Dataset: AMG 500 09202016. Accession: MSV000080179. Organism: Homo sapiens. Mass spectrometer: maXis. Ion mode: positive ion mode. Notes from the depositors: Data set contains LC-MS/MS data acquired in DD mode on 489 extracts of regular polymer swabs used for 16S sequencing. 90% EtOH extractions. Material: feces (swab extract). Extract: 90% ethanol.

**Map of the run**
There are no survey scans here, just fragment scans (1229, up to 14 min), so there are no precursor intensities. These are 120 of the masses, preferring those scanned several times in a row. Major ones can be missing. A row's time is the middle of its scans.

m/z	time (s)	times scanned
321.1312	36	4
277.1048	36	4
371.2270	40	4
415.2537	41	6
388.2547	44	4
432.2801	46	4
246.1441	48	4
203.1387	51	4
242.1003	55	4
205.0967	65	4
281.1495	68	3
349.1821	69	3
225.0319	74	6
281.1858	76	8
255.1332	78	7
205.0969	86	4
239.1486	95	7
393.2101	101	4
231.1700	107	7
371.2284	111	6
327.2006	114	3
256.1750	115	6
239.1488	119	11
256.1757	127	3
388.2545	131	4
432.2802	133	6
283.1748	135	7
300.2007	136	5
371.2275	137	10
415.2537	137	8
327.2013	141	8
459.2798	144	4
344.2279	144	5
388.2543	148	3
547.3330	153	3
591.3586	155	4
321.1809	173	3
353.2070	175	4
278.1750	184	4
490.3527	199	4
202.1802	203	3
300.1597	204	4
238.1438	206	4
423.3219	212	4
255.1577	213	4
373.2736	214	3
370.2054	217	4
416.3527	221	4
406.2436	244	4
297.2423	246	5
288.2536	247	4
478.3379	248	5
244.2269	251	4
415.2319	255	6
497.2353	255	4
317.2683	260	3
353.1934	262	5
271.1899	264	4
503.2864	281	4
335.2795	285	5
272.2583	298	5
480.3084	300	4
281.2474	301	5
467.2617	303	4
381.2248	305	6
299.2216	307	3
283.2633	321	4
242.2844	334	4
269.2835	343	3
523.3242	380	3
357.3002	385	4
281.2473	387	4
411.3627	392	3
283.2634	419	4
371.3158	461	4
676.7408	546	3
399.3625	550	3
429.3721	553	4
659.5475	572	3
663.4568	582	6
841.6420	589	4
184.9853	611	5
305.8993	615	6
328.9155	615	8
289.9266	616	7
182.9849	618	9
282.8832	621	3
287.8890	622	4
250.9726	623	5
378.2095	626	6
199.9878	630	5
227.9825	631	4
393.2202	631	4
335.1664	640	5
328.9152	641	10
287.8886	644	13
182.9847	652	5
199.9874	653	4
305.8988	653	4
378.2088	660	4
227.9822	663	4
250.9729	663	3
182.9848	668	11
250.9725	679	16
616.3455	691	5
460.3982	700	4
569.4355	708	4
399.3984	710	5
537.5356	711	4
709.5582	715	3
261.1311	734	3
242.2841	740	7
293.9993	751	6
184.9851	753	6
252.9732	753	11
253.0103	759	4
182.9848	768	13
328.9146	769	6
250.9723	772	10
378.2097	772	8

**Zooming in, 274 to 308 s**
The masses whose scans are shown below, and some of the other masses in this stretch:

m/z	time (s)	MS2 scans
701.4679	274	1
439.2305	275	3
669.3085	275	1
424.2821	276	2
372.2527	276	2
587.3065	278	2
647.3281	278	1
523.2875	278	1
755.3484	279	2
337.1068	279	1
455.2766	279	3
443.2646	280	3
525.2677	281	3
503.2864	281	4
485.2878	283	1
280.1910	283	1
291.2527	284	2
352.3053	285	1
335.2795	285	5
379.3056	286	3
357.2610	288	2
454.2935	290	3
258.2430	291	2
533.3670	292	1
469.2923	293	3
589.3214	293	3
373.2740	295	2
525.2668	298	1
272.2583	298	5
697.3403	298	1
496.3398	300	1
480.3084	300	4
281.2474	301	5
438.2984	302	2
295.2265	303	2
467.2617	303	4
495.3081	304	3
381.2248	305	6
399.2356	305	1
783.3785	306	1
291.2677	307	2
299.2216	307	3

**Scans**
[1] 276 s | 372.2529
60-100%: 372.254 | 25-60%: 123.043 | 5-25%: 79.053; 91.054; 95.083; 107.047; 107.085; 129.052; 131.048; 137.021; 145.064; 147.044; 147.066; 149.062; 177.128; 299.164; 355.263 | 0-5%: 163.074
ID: The ion is C23H34NO3+. Estimated probability 0.96.
Annotated peaks:
  372.254: precursor
  299.164: C19H23O3+ loss of C4H11N
  177.128: C12H17O+ loss of C11H17NO2
  163.074: C10H11O2+
  147.044: C9H7O2+
  145.064: C10H9O+
  131.048: C9H7O+
  123.043: C7H7O2+
  107.085: C8H11+
  91.054: C7H7+
  79.053: C6H7+

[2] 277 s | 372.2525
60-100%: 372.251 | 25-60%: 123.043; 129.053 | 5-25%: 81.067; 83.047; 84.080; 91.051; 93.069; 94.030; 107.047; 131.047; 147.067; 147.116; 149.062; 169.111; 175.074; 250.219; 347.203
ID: Ion formula probably C23H34NO3+.

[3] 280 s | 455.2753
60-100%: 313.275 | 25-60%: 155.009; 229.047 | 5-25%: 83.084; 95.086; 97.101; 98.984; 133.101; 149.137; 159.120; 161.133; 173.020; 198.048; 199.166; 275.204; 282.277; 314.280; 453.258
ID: The ion is C21H44O8P+. Estimated probability 0.98. Likely class: Glycerophospholipids.
Annotated peaks:
  229.047: C6H14O7P+
  173.020: C3H10O6P+
  161.133: C12H17+
  155.009: C3H8O5P+
  133.101: C10H13+
  98.984: H4O4P+
  97.101: C7H13+
  95.086: C7H11+
  83.084: C6H11+

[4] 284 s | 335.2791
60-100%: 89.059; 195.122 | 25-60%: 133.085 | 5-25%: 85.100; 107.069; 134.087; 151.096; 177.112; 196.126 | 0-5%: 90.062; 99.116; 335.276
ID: The ion is C18H39O5+. Estimated probability 1.00. Likely class: Organooxygen compounds.
Annotated peaks:
  335.276: precursor
  195.122: C8H19O5+ loss of C10H20
  151.096: C6H15O4+ loss of C12H24O
  85.100: C6H13+

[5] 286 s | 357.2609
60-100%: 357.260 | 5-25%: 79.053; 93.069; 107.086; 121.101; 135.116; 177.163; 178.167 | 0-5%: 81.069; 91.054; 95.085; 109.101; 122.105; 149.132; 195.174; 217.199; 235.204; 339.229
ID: [M+Na]+ of C18H38O5; a weak lead is 2-[2-[2-(2-decoxyethoxy)ethoxy]ethoxy]ethanol, CCCCCCCCCCOCCOCCOCCOCCO or something close to it. Estimated probability 0.51. Likely class: Organooxygen compounds. This ion alone may not settle the call.
Annotated peaks:
  357.260: precursor
  235.204: C16H27O+
  195.174: C13H23O+
  177.163: C13H21+
  149.132: C11H17+
  135.116: C10H15+
  121.101: C9H13+
  109.101: C8H13+
  107.086: C8H11+
  95.085: C7H11+
  93.069: C7H9+
  91.054: C7H7+
  81.069: C6H9+
  79.053: C6H7+

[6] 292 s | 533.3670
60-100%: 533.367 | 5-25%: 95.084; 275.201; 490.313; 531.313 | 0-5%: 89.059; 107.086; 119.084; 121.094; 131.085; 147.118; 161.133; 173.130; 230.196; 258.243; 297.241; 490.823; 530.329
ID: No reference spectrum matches. No formula scored well. Small ions: 131.085 C10H11+, 107.086 C8H11+, 89.059 C4H9O2+. Commonly read as 89.059 (polyethylene glycol unit), though other structures fit.

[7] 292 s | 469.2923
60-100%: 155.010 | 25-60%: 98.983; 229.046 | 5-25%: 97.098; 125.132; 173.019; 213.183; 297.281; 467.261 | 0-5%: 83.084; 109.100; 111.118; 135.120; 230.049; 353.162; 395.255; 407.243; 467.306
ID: [M+H]+ of LPG O-16:1, C22H45O8P. Estimated probability 0.91.
Annotated peaks:
  229.046: C6H14O7P+
  213.183: C13H25O2+
  173.019: C3H10O6P+
  155.010: C3H8O5P+
  125.132: C9H17+
  98.983: H4O4P+
  83.084: C6H11+

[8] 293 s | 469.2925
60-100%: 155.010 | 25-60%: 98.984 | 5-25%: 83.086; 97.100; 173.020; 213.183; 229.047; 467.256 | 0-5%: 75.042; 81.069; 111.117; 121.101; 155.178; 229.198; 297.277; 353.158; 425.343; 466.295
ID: [M+H]+ of LPG O-16:1, C22H45O8P. Estimated probability 0.91.
Annotated peaks:
  297.277: C19H37O2+ loss of C3H9O6P
  229.047: C6H14O7P+
  213.183: C13H25O2+
  173.020: C3H10O6P+
  155.010: C3H8O5P+
  111.117: C8H15+
  98.984: H4O4P+
  83.086: C6H11+

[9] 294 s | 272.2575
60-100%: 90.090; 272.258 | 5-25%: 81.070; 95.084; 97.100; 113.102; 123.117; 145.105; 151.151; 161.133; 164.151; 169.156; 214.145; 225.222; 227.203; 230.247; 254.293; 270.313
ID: The ion is C16H34NO2+. Estimated probability 0.96.
Annotated peaks:
  272.258: precursor
  230.247: C14H32NO+ loss of C2H2O
  97.100: C7H13+ loss of C9H21NO2
  90.090: C4H12NO+ loss of C12H22O
  81.070: C6H9+

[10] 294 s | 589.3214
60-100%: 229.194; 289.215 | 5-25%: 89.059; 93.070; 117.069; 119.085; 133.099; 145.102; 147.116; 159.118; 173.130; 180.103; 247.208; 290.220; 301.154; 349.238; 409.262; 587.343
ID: Ion formula probably C29H49O12+. This ion alone may not settle the call. Estimated probability 0.72.
Annotated peaks:
  289.215: C19H29O2+
  229.194: C17H25+
  147.116: C11H15+
  119.085: C9H11+
  117.069: C9H9+
  89.059: C4H9O2+

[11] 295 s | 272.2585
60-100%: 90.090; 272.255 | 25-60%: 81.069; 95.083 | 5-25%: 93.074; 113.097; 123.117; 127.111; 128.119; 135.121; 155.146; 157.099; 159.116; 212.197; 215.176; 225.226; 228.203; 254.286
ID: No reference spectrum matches. No formula scored well. Small ions: 127.111 C8H15O+.

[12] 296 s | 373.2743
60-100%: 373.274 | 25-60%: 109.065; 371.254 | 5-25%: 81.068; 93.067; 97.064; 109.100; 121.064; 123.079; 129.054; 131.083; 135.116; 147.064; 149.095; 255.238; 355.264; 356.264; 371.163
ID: Ion formula probably C24H37O3+.

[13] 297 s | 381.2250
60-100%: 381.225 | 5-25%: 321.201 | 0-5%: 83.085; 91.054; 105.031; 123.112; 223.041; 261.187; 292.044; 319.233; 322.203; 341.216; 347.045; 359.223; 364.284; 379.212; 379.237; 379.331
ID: Ion formula probably C19H34NaO6+.

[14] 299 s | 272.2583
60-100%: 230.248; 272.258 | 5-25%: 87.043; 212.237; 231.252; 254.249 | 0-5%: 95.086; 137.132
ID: [M+H]+ of C16H33NO2; a weak lead is N-dodecyl-N-(2-hydroxyethyl)acetamide, CCCCCCCCCCCCN(CCO)C(C)=O or something close to it. Estimated probability 0.69. Likely class: Carboxylic acids and derivatives.
Annotated peaks:
  272.258: precursor
  230.248: C14H32NO+ loss of C2H2O
  212.237: C14H30N+ loss of C2H4O2
  95.086: C7H11+
  87.043: C4H7O2+ loss of C12H27N

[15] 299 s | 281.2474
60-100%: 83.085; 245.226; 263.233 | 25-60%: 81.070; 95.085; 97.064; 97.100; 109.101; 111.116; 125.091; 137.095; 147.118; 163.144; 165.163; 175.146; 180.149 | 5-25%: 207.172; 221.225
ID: The ion is C18H33O2+. Estimated probability 1.00.
Annotated peaks:
  245.226: C18H29+ loss of 2 H2O
  221.225: C16H29+ loss of C2H4O2
  165.163: C12H21+ loss of C6H12O2
  137.095: C9H13O+ loss of C9H20O
  111.116: C8H15+ loss of C10H18O2
  109.101: C8H13+ loss of C10H20O2
  97.100: C7H13+ loss of C11H20O2
  97.064: C6H9O+ loss of C12H24O
  95.085: C7H11+ loss of C11H22O2
  83.085: C6H11+ loss of C12H22O2
  81.070: C6H9+

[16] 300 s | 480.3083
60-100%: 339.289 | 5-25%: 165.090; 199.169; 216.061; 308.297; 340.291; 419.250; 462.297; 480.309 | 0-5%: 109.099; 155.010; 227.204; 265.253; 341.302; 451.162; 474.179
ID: Lipid: LPE 18:1 (C23H46NO7P, [M+H]+).
Annotated peaks:
  480.309: precursor
  462.297: C23H45NO6P+ loss of H2O
  339.289: C21H39O3+ loss of C2H8NO4P
  199.169: C12H23O2+
  165.090: C10H13O2+

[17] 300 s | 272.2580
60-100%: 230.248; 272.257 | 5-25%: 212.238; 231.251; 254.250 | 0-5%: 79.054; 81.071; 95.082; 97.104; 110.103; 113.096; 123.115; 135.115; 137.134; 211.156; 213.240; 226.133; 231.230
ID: The ion is C16H34NO2+. This scan alone may not settle the call.

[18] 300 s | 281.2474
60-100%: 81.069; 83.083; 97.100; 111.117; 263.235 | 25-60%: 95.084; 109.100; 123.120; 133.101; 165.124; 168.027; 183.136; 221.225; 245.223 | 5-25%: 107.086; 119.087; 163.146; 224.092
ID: The ion is C18H33O2+.

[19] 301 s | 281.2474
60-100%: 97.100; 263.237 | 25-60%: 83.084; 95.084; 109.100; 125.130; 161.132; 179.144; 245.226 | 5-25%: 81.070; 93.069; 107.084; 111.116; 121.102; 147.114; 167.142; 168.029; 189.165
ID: Tentatively the lipid FA 18:2 (C18H32O2, [M+H]+). Estimated probability 0.53.
Annotated peaks:
  263.237: C18H31O+ loss of H2O
  245.226: C18H29+ loss of 2 H2O
  167.142: C11H19O+ loss of C7H14O
  111.116: C8H15+ loss of C10H18O2
  109.100: C8H13+ loss of C10H20O2
  97.100: C7H13+ loss of C11H20O2
  93.069: C7H9+ loss of C11H24O2
  83.084: C6H11+ loss of C12H22O2
  81.070: C6H9+

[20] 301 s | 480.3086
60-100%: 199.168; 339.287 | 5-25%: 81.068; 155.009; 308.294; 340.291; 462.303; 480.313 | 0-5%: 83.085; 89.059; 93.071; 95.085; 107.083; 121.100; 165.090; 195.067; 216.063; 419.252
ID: Level 3: LPE 18:1 | C23H46NO7P | [M+H]+.
Annotated peaks:
  419.252: C21H40O6P+ loss of C2H7NO
  339.287: C21H39O3+ loss of C2H8NO4P
  308.294: C20H38NO+ loss of C3H9O6P
  216.063: C5H15NO6P+
  199.168: C12H23O2+
  121.100: C9H13+
  89.059: C4H9O2+

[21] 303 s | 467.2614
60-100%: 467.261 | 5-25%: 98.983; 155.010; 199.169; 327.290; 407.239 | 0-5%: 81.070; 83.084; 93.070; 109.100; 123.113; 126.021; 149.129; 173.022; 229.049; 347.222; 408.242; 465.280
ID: Ion formula probably C23H40NaO8+. Estimated probability 0.52.
Annotated peaks:
  467.261: precursor
  407.239: C21H36NaO6+ loss of C2H4O2
  199.169: C12H23O2+
  109.100: C8H13+
  93.070: C7H9+
  83.084: C6H11+
  81.070: C6H9+

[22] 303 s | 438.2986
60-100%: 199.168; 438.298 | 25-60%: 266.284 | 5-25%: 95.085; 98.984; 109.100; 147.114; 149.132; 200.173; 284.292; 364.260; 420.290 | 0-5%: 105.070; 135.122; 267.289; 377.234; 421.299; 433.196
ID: Ion formula probably C21H45NO6P+. Estimated probability 0.57.
Annotated peaks:
  438.298: precursor
  364.260: C18H39NO4P+ loss of C3H6O2
  199.168: C12H23O2+
  149.132: C11H17+
  109.100: C8H13+
  105.070: C8H9+
  98.984: H4O4P+
  95.085: C7H11+

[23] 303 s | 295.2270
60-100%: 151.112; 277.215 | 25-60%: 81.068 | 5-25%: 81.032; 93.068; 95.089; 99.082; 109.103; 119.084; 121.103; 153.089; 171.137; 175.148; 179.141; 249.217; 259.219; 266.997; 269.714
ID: The ion is C18H31O3+.

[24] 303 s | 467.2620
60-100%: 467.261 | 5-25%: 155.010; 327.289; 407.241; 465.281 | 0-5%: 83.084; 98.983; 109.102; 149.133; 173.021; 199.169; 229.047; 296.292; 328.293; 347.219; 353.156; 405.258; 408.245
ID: Ion C23H40NaO8+, likely [M+Na]+ of C23H40O8; structure open. This scan alone may not settle the call. Estimated probability 0.80.
Annotated peaks:
  467.261: precursor
  407.241: C23H35O6+
  405.258: C22H38NaO5+ loss of CH2O3
  353.156: C16H26NaO7+ loss of C7H14O
  327.289: C20H39O3+ loss of C3HNaO5
  199.169: C12H23O2+
  109.102: C8H13+
  83.084: C6H11+

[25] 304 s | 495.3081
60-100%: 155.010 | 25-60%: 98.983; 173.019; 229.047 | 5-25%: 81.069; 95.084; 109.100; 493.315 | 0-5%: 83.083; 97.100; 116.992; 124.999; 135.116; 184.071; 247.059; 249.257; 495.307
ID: Ion C24H48O8P+, likely [M+H]+ of C24H47O8P; structure open. Estimated probability 0.97. Likely class: Glycerophospholipids.
Annotated peaks:
  495.307: precursor
  229.047: C6H14O7P+
  173.019: C3H10O6P+
  155.010: C3H8O5P+
  109.100: C8H13+
  98.983: H4O4P+
  97.100: C7H13+
  81.069: C6H9+

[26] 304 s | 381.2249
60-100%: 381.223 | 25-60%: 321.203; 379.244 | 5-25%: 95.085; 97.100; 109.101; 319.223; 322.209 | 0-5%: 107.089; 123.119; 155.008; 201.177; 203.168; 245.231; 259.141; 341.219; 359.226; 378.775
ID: Ion formula probably C19H34NaO6+. Estimated probability 0.59.
Annotated peaks:
  381.223: precursor
  321.203: C17H30NaO4+ loss of C2H4O2
  319.223: C18H32NaO3+ loss of CH2O3
  109.101: C8H13+
  97.100: C7H13+
  95.085: C7H11+

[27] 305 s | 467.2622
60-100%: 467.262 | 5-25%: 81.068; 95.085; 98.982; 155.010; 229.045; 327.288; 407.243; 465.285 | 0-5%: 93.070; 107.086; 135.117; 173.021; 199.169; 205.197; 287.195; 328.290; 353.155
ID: Ion formula probably C23H40NaO8+. This scan alone may not settle the call. Estimated probability 0.74.
Annotated peaks:
  467.262: precursor
  353.155: C16H26NaO7+ loss of C7H14O
  327.288: C20H39O3+ loss of C3HNaO5
  199.169: C12H23O2+
  135.117: C10H15+
  107.086: C8H11+
  95.085: C7H11+
  93.070: C7H9+

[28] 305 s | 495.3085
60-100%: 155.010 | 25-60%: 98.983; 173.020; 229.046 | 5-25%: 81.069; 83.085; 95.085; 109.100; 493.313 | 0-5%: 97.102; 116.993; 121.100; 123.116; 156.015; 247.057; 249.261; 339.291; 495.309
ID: Ion C24H48O8P+, likely [M+H]+ of C24H47O8P; structure open. Estimated probability 0.97. Likely class: Glycerophospholipids.
Annotated peaks:
  495.309: precursor
  247.057: C6H16O8P+
  229.046: C6H14O7P+
  173.020: C3H10O6P+
  155.010: C3H8O5P+
  109.100: C8H13+
  98.983: H4O4P+
  95.085: C7H11+
  83.085: C6H11+
  81.069: C6H9+

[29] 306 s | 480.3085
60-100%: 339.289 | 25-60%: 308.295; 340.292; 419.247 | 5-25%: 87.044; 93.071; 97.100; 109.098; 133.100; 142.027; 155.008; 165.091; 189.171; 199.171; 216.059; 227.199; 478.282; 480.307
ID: lysophosphatidylethanolamine; LPE 18:1; C23H46NO7P; [M+H]+.
Annotated peaks:
  480.307: precursor
  339.289: C21H39O3+ loss of C2H8NO4P
  227.199: C14H27O2+
  165.091: C10H13O2+
  133.100: C10H13+
  97.100: C7H13+
  87.044: C4H7O2+

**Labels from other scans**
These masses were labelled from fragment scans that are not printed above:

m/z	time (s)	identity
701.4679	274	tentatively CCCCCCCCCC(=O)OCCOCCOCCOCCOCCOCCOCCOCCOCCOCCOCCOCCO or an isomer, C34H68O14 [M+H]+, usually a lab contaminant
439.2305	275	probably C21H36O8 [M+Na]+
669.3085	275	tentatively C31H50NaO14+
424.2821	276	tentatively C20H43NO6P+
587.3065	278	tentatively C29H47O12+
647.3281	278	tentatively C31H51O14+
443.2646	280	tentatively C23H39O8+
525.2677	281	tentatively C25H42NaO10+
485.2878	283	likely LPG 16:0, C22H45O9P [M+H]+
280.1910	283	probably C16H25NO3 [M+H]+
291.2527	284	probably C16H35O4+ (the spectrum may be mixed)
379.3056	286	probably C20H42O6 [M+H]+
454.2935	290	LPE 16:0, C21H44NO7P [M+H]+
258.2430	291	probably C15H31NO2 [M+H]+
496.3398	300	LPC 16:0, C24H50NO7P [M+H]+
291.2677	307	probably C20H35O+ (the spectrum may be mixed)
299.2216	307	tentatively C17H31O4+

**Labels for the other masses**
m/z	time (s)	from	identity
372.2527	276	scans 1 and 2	C23H34NO3+
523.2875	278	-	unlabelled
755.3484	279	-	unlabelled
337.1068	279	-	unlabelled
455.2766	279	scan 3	C21H44O8P+
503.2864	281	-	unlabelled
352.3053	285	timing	probably [M+NH4]+ of the molecule that gives 357.2610 (C18H38O5), usually a lab contaminant
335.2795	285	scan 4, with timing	probably [M+H]+ of the molecule that gives 357.2610 (C18H38O5), usually a lab contaminant
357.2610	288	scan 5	tentatively 2-[2-[2-(2-decoxyethoxy)ethoxy]ethoxy]ethanol or an isomer, C18H38O5 [M+Na]+, usually a lab contaminant
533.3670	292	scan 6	unlabelled
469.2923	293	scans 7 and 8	LPG O-16:1, C22H45O8P [M+H]+
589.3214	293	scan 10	tentatively C29H49O12+
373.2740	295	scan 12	tentatively C24H37O3+
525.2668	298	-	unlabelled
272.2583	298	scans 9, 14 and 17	tentatively N-dodecyl-N-(2-hydroxyethyl)acetamide or an isomer, C16H33NO2 [M+H]+, usually a lab contaminant
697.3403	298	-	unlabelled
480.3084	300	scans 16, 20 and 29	LPE 18:1, C23H46NO7P [M+H]+
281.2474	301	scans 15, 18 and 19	tentatively FA 18:2, C18H32O2 [M+H]+
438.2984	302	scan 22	tentatively C21H45NO6P+
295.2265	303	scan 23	probably C18H31O3+
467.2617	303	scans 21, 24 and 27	probably C23H40O8 [M+Na]+
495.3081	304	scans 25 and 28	probably C24H47O8P [M+H]+
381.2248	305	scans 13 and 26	tentatively C19H34NaO6+
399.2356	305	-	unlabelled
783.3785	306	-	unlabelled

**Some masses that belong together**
- At 288 s, 3 masses probably come from one molecule, tentatively 2-[2-[2-(2-decoxyethoxy)ethoxy]ethoxy]ethanol or an isomer (C18H38O5), usually a lab contaminant: 357.2610 [M+Na]+, 335.2795 [M+H]+ and 352.3053 [M+NH4]+.